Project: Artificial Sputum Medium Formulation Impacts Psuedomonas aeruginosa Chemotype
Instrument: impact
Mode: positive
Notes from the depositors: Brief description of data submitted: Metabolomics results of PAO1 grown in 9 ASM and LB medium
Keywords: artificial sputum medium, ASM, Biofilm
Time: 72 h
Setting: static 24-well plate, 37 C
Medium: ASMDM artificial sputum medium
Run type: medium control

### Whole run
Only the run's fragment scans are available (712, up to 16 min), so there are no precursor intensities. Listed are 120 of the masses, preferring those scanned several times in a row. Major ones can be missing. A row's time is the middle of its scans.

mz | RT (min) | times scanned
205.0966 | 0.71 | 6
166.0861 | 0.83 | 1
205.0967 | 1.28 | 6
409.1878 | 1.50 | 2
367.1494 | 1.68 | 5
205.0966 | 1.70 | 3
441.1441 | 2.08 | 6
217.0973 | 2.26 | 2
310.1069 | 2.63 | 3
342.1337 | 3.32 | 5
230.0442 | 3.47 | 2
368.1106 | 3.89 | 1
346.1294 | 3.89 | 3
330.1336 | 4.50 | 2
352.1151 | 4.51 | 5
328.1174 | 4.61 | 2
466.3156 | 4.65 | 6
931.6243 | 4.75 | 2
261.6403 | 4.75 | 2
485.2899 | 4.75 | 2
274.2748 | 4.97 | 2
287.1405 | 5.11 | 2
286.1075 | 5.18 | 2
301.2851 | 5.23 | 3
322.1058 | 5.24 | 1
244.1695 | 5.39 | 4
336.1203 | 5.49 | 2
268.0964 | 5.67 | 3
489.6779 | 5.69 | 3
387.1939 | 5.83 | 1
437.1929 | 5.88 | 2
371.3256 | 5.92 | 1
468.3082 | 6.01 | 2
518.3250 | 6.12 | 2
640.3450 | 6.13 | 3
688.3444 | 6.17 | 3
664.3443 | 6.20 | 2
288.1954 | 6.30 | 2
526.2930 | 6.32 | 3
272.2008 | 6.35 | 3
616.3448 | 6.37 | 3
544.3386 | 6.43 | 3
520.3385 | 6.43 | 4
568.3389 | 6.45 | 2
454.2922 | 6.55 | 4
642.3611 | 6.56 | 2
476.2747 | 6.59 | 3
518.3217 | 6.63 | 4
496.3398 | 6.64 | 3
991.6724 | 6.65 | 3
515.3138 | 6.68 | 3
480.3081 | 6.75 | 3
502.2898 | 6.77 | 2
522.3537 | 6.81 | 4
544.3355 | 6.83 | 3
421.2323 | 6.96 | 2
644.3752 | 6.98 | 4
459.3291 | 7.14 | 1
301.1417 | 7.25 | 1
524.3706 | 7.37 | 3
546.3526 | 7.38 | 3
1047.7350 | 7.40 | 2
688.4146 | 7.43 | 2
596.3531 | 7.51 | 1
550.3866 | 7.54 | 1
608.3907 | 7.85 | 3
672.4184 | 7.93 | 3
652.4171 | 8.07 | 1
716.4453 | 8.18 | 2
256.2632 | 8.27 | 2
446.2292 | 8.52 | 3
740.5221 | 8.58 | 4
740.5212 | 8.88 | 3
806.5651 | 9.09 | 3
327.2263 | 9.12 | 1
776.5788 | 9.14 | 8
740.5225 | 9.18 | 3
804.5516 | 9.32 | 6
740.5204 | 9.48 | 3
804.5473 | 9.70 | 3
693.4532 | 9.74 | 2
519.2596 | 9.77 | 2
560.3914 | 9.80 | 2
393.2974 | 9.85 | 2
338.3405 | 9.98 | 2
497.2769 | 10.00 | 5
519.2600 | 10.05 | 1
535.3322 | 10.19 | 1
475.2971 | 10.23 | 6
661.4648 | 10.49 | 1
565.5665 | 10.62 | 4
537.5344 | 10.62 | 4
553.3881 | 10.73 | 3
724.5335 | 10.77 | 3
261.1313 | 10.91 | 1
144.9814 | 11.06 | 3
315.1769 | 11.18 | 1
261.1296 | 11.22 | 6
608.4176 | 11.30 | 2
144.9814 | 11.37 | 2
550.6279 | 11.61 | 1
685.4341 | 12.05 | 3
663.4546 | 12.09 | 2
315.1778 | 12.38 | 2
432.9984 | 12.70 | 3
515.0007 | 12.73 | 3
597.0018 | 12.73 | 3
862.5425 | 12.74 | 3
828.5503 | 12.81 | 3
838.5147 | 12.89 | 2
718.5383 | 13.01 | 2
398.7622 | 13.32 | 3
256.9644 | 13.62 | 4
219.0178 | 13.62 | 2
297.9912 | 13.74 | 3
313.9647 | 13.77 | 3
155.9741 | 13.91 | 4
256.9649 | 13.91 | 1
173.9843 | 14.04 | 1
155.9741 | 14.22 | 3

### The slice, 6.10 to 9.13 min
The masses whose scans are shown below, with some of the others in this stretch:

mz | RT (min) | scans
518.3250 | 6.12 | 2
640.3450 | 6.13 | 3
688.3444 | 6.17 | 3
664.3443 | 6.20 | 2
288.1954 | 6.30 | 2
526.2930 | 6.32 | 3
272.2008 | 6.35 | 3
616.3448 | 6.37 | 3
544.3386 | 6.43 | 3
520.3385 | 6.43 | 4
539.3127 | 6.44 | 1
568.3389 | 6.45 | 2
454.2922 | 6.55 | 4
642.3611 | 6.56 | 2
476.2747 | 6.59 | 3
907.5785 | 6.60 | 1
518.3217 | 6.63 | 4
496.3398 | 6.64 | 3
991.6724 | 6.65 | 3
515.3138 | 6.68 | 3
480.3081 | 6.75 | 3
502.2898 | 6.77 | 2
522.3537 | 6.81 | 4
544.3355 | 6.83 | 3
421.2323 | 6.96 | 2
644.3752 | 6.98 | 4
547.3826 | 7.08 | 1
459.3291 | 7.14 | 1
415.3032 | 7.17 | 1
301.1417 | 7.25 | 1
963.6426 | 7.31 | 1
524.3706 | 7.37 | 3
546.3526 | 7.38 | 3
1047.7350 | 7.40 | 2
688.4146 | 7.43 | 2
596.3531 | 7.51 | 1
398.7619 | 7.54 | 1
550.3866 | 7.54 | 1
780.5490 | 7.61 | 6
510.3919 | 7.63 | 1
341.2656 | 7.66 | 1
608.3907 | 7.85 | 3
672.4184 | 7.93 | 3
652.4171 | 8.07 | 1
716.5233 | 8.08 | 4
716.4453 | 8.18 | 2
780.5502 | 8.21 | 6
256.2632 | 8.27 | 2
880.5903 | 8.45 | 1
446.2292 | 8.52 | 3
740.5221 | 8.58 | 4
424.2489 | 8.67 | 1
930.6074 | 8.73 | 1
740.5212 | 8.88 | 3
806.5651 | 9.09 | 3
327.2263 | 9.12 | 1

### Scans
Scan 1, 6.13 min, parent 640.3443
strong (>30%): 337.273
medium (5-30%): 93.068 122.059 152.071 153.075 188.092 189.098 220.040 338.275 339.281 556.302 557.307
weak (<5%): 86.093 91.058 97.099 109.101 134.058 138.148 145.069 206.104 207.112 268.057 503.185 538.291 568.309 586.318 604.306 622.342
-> [M+H]+ of C29H54NO12P; a weak lead is CCCCCC=CCC=CCCCCCCCC(=O)OCC(O)COP(=O)(O)OCCNCC1(O)OCC(O)C(O)C1O or something close to it. Likely class: Glycerophospholipids.
Chance of each structure for C29H54NO12P [M+H]+: CCCCCC=CCC=CCCCCCCCC(=O)OCC(O)COP(=O)(O)OCCNCC1(O)OCC(O)C(O)C1O, p=44%; CCCCCC=CCC=CCCCCCCCC(=O)OC(CO)COP(=O)(O)OCCNCC1(O)OCC(O)C(O)C1O, p=27%; Hexosyl LPE 18:2, CCCCCC=CCC=CCCCCCCCC(=O)OC(CO)COP(=O)(O)OCCNC1OC(CO)C(O)C(O)C1O, p=6%; something else, p=23%
Assigned peaks: 556.302 C28H47NO8P+; 337.273 C21H37O3+; 268.057 C8H15NO7P+; 188.092 C8H14NO4+; 153.075 C5H13O5+; 152.071 C8H10NO2+; 122.059 C7H8NO+; 109.101 C8H13+

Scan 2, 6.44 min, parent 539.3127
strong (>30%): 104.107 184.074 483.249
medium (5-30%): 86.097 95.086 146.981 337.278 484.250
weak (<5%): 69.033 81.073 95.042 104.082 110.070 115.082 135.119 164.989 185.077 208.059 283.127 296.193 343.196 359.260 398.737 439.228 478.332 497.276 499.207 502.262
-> Losses from the precursor: C4H8 to 483.249. No formula scored well. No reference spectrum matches.

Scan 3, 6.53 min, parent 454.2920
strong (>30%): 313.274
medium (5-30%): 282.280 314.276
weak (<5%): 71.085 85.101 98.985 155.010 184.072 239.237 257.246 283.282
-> Lipid: LPE 16:0 (C21H44NO7P, [M+H]+). Branching and the place of the chain on the backbone are not determined.
Assigned peaks: 313.274 C19H37O3+; 282.280 C18H36NO+; 239.237 C16H31O+; 155.010 C3H8O5P+

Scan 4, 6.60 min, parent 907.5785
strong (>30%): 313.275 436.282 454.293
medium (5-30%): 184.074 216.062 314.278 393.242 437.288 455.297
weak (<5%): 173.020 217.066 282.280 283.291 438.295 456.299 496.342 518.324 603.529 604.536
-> Comes out with scan 3, and together they fit one molecule, C21H44NO7P, as [M+H]+ there and [2M+H]+ here. The ion is then C42H89N2O14P2+.
Assigned peaks: 216.062 C5H15NO6P+

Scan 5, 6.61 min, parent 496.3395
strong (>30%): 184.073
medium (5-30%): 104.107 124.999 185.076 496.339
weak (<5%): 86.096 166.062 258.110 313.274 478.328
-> Fragments are those of a lysophosphatidylcholine. Mass fits LPC 16:0, C24H50NO7P, as [M+H]+.
Assigned peaks: 496.339 precursor; 184.073 C5H15NO4P+; 124.999 C2H6O4P+; 104.107 C5H14NO+; 86.096 C5H12N+

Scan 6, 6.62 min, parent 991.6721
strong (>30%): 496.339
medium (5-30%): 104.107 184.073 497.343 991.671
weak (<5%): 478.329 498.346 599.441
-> Elutes with scan 5, and together they fit one molecule, C24H50NO7P, as [M+H]+ there and [2M+H]+ here. The ion is then C48H101N2O14P2+.
Assigned peaks: 991.671 precursor; 184.073 C5H15NO4P+; 104.107 C5H14NO+

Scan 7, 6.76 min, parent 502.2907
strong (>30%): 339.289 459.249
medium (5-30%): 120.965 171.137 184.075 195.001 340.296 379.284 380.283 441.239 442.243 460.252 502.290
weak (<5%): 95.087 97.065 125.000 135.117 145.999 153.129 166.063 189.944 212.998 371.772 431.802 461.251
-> Level 3: C23H46NO7P | [M+Na]+ | LPE 18:1 or isomer. Compound class: lysophosphatidylethanolamine.
Assigned peaks: 502.290 precursor; 459.249 C21H41NaO7P+ loss of C2H5N; 441.239 C21H39NaO6P+ loss of C2H7NO; 339.289 C21H39O3+; 195.001 C3H9NaO6P+; 145.999 C4H5NO3P+; 135.117 C10H15+

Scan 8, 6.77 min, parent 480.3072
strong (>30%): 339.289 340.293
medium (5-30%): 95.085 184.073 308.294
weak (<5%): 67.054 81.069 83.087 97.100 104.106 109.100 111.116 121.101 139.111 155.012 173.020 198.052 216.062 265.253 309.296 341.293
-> Comes out with scan 7, and the two masses fit one molecule, C23H46NO7P, as [M+Na]+ there and [M+H]+ here. So this ion is probably C23H47NO7P+.
Assigned peaks: 339.289 C21H39O3+; 308.294 C20H38NO+; 265.253 C18H33O+; 184.073 C5H15NO4P+; 173.020 C3H10O6P+; 121.101 C9H13+; 95.085 C7H11+

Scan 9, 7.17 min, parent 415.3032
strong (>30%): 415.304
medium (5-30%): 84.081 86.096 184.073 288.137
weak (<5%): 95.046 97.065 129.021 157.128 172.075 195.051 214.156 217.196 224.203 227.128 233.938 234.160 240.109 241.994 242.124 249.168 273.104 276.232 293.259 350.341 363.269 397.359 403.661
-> No formula scored well. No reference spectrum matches.

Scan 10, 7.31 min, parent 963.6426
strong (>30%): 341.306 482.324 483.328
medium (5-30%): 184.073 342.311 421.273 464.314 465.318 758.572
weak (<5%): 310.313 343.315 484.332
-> Ion formula C46H97N2O14P2+; adduct and structure open. Likely class: Glycerophospholipids.
Assigned peaks: 758.572 C42H80NO10+; 184.073 C5H15NO4P+

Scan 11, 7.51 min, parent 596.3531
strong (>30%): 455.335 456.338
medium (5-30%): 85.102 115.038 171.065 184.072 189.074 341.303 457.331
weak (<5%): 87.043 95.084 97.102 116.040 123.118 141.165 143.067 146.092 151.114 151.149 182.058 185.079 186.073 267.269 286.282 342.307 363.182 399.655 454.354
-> Ion formula C28H55NO10P+; adduct and structure open. Likely class: Glycerophospholipids.
Assigned peaks: 455.335 C26H47O6+; 341.303 C21H41O3+; 189.074 C8H13O5+; 184.072 C5H15NO4P+; 171.065 C8H11O4+; 151.149 C11H19+; 115.038 C5H7O3+

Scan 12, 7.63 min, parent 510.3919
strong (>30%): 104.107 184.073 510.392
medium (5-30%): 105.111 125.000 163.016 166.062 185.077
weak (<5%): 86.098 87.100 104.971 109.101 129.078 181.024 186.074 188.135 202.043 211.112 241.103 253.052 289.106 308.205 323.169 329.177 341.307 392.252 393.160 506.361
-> Level 3: C26H56NO6P | [M+H]+ | LPC O-18:0 or isomer. Branching and the place of the chain on the backbone are not determined. Belongs to ether lysophosphatidylcholine.
Assigned peaks: 510.392 precursor; 184.073 C5H15NO4P+; 125.000 C2H6O4P+; 104.107 C5H14NO+

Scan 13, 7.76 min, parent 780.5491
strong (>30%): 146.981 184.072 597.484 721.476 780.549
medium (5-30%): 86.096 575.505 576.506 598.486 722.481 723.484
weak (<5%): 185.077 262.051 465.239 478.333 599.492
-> Best ion formula, uncertain: C42H80NNaO8P+. Likely class: Glycerophospholipids.
Assigned peaks: 780.549 precursor; 722.481 C39H72NaO8P+•; 721.476 C39H71NaO8P+ loss of C3H9N; 146.981 C2H5NaO4P+; 86.096 C5H12N+

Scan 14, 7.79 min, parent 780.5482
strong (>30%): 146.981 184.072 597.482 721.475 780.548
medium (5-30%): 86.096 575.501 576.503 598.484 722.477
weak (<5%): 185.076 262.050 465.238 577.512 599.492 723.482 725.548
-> Best ion formula, uncertain: C42H80NNaO8P+. Likely class: Glycerophospholipids.
Assigned peaks: 780.548 precursor; 721.475 C39H71NaO8P+ loss of C3H9N; 146.981 C2H5NaO4P+; 86.096 C5H12N+

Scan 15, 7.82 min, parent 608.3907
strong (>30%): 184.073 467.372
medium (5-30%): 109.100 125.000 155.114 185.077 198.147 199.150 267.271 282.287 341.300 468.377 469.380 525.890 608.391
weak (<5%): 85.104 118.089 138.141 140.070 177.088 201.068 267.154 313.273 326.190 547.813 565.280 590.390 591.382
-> Ion formula C30H59NO9P+; adduct and structure open. Likely class: Glycerophospholipids.
Assigned peaks: 608.391 precursor; 467.372 C28H51O5+; 326.190 C24H24N+; 198.147 C11H20NO2+; 184.073 C5H15NO4P+; 125.000 C2H6O4P+; 109.100 C8H13+

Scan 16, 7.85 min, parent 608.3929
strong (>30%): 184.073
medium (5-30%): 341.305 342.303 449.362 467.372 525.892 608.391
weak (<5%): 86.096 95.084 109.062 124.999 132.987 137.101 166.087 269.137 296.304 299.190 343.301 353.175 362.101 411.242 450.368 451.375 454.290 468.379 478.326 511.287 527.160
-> Ion formula C30H59NO9P+; adduct and structure open. Likely class: Glycerophospholipids. This scan alone may not settle the call.
Assigned peaks: 608.391 precursor; 467.372 C28H51O5+; 449.362 C28H49O4+; 341.305 C21H41O3+; 184.073 C5H15NO4P+; 86.096 C5H12N+

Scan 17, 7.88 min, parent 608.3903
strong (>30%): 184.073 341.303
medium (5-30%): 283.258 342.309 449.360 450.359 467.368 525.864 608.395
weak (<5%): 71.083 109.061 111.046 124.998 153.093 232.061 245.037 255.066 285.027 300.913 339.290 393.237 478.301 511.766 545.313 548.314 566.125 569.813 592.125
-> Best ion formula, uncertain: C30H59NO9P+.
Assigned peaks: 608.395 precursor; 467.368 C28H51O5+; 449.360 C28H49O4+; 393.237 C19H38O6P+; 341.303 C21H41O3+; 339.290 C21H39O3+; 232.061 C12H10NO4+; 184.073 C5H15NO4P+

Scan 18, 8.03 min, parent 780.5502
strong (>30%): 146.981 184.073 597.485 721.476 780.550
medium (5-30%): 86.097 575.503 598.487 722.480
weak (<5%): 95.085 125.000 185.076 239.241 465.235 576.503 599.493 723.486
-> Best ion formula, uncertain: C42H80NNaO8P+. Likely class: Glycerophospholipids.
Assigned peaks: 780.550 precursor; 721.476 C39H71NaO8P+ loss of C3H9N; 146.981 C2H5NaO4P+; 86.097 C5H12N+

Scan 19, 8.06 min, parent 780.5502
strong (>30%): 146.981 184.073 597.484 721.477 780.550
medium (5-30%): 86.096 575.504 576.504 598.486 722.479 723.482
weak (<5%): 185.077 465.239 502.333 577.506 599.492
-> Best ion formula, uncertain: C42H80NNaO8P+. Likely class: Glycerophospholipids.
Assigned peaks: 721.477 C39H71NaO8P+ loss of C3H9N; 146.981 C2H5NaO4P+; 86.096 C5H12N+

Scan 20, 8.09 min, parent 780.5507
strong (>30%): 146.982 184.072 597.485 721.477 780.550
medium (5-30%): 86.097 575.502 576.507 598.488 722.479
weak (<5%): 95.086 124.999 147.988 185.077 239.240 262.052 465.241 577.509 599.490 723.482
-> Best ion formula, uncertain: C42H80NNaO8P+. Likely class: Glycerophospholipids.
Assigned peaks: 780.550 precursor; 721.477 C39H71NaO8P+ loss of C3H9N; 146.982 C2H5NaO4P+; 86.097 C5H12N+

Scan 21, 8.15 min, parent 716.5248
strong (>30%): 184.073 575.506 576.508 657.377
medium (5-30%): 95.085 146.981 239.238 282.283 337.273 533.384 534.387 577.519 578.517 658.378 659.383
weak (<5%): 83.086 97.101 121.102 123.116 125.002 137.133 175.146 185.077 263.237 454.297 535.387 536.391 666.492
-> Ion formula C39H75NO8P+; adduct and structure open. This scan alone may not settle the call.

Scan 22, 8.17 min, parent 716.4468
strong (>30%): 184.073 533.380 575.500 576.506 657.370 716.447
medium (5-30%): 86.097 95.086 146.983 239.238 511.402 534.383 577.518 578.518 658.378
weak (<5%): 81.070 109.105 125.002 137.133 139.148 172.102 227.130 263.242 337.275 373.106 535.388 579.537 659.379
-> Losses from the precursor: C3H9N to 657.370. No formula scored well. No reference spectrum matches.

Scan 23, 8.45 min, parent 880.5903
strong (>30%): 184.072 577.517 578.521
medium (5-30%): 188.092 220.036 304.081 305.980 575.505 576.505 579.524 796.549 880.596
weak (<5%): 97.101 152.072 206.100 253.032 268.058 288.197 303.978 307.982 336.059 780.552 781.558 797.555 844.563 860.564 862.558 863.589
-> C45H87NO13P+; most likely C45H86NO13P as [M+H]+. No structure assigned. Likely class: Glycerophospholipids.
Assigned peaks: 880.596 precursor; 844.563 C45H83NO11P+ loss of 2 H2O; 578.521 C33H73NO4P+; 577.517 C37H69O4+; 575.505 C37H67O4+; 304.081 C15H14NO6+; 220.036 C7H11NO5P+; 188.092 C8H14NO4+; 184.072 C5H15NO4P+

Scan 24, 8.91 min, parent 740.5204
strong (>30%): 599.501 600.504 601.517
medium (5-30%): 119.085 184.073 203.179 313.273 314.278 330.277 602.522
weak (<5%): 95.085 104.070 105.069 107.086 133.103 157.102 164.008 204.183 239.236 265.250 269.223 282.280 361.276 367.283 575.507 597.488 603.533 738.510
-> Ion formula C41H75NO8P+; adduct and structure open. Likely class: Glycerophospholipids.
Assigned peaks: 601.517 C39H69O4+; 599.501 C39H67O4+; 597.488 C39H65O4+; 367.283 C22H39O4+; 330.277 C22H36NO+; 313.273 C19H37O3+; 239.236 C16H31O+; 203.179 C15H23+; 184.073 C5H15NO4P+; 119.085 C9H11+; 95.085 C7H11+

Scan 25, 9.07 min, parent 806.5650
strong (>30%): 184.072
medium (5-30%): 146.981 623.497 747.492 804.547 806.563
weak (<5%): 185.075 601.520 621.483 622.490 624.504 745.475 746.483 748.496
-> C46H81NO8P+; most likely C46H80NO8P as [M+H]+. No structure assigned. Likely class: Glycerophospholipids.
Assigned peaks: 806.563 precursor; 747.492 C43H72O8P+ loss of C3H9N; 184.072 C5H15NO4P+

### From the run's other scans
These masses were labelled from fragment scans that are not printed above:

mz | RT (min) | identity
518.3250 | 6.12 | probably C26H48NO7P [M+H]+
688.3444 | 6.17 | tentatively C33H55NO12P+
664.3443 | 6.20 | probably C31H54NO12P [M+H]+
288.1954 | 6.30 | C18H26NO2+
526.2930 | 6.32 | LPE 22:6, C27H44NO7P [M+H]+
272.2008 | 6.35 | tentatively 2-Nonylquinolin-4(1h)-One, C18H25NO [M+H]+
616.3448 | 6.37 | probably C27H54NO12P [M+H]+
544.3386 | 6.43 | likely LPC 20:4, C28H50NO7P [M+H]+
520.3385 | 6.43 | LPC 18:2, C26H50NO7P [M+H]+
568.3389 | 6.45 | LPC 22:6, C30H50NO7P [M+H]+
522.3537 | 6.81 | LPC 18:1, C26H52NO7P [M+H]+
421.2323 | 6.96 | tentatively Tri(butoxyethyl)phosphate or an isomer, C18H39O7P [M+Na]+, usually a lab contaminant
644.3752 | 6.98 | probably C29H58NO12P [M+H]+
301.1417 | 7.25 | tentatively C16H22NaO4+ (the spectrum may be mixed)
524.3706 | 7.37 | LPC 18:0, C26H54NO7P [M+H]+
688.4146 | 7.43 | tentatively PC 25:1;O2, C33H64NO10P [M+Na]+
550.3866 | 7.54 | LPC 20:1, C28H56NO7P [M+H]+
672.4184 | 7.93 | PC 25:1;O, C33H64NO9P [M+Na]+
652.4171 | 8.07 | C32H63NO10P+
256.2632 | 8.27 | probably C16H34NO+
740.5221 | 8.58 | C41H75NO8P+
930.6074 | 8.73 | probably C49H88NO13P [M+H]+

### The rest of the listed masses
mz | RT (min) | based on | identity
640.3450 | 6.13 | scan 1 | tentatively CCCCCC=CCC=CCCCCCCCC(=O)OCC(O)COP(=O)(O)OCCNCC1(O)OCC(O)C(O)C1O or an isomer, C29H54NO12P [M+H]+
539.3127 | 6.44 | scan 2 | unknown
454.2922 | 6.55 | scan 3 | LPE 16:0, C21H44NO7P [M+H]+
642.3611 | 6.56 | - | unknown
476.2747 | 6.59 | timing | probably [M+Na]+ of the molecule that gives 454.2922 (LPE 16:0)
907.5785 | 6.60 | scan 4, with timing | probably [2M+H]+ of the molecule that gives 454.2922 (LPE 16:0)
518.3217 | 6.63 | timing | probably [M+Na]+ of the molecule that gives 496.3398 (LPC 16:0)
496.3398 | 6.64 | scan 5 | LPC 16:0, C24H50NO7P [M+H]+
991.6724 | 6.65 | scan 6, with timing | probably [2M+H]+ of the molecule that gives 496.3398 (LPC 16:0)
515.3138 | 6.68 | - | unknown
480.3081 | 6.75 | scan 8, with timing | probably [M+H]+ of the molecule that gives 502.2898 (tentatively LPE 18:1 or an isomer)
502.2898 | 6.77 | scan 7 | tentatively LPE 18:1 or an isomer, C23H46NO7P [M+Na]+
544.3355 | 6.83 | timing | probably [M+Na]+ of the molecule that gives 522.3537 (LPC 18:1)
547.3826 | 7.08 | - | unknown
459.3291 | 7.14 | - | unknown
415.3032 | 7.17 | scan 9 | unknown
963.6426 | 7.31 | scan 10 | C46H97N2O14P2+
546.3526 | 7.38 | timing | probably [M+Na]+ of the molecule that gives 524.3706 (LPC 18:0)
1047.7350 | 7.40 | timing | probably [2M+H]+ of the molecule that gives 524.3706 (LPC 18:0)
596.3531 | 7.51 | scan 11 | C28H55NO10P+
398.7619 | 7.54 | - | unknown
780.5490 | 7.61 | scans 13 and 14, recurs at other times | tentatively C42H80NNaO8P+ (perhaps background, or a peak's tail)
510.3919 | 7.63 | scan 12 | tentatively LPC O-18:0 or an isomer, C26H56NO6P [M+H]+
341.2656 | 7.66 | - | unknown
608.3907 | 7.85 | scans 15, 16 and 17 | C30H59NO9P+
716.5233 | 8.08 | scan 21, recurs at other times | probably C39H75NO8P+ (perhaps background, or a peak's tail)
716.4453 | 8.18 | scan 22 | unknown
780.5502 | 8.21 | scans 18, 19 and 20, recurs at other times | tentatively C42H80NNaO8P+ (perhaps background, or a peak's tail)
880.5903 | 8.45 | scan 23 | probably C45H86NO13P [M+H]+
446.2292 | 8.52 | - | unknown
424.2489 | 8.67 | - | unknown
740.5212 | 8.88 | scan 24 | C41H75NO8P+
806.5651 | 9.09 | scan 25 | probably C46H80NO8P [M+H]+
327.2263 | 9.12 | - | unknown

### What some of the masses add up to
- At 6.55 min, 3 masses probably come from one molecule, LPE 16:0 (C21H44NO7P): 454.2922 [M+H]+, 476.2747 [M+Na]+ and 907.5785 [2M+H]+.
- At 6.64 min, 3 masses probably come from one molecule, LPC 16:0 (C24H50NO7P): 496.3398 [M+H]+, 518.3217 [M+Na]+ and 991.6724 [2M+H]+.
- At 6.77 min, 2 masses probably come from one molecule, tentatively LPE 18:1 or an isomer (C23H46NO7P): 502.2898 [M+Na]+ and 480.3081 [M+H]+.
- At 6.81 min, 2 masses probably come from one molecule, LPC 18:1 (C26H52NO7P): 522.3537 [M+H]+ and 544.3355 [M+Na]+.
- At 7.37 min, 3 masses probably come from one molecule, LPC 18:0 (C26H54NO7P): 524.3706 [M+H]+, 546.3526 [M+Na]+ and 1047.7350 [2M+H]+.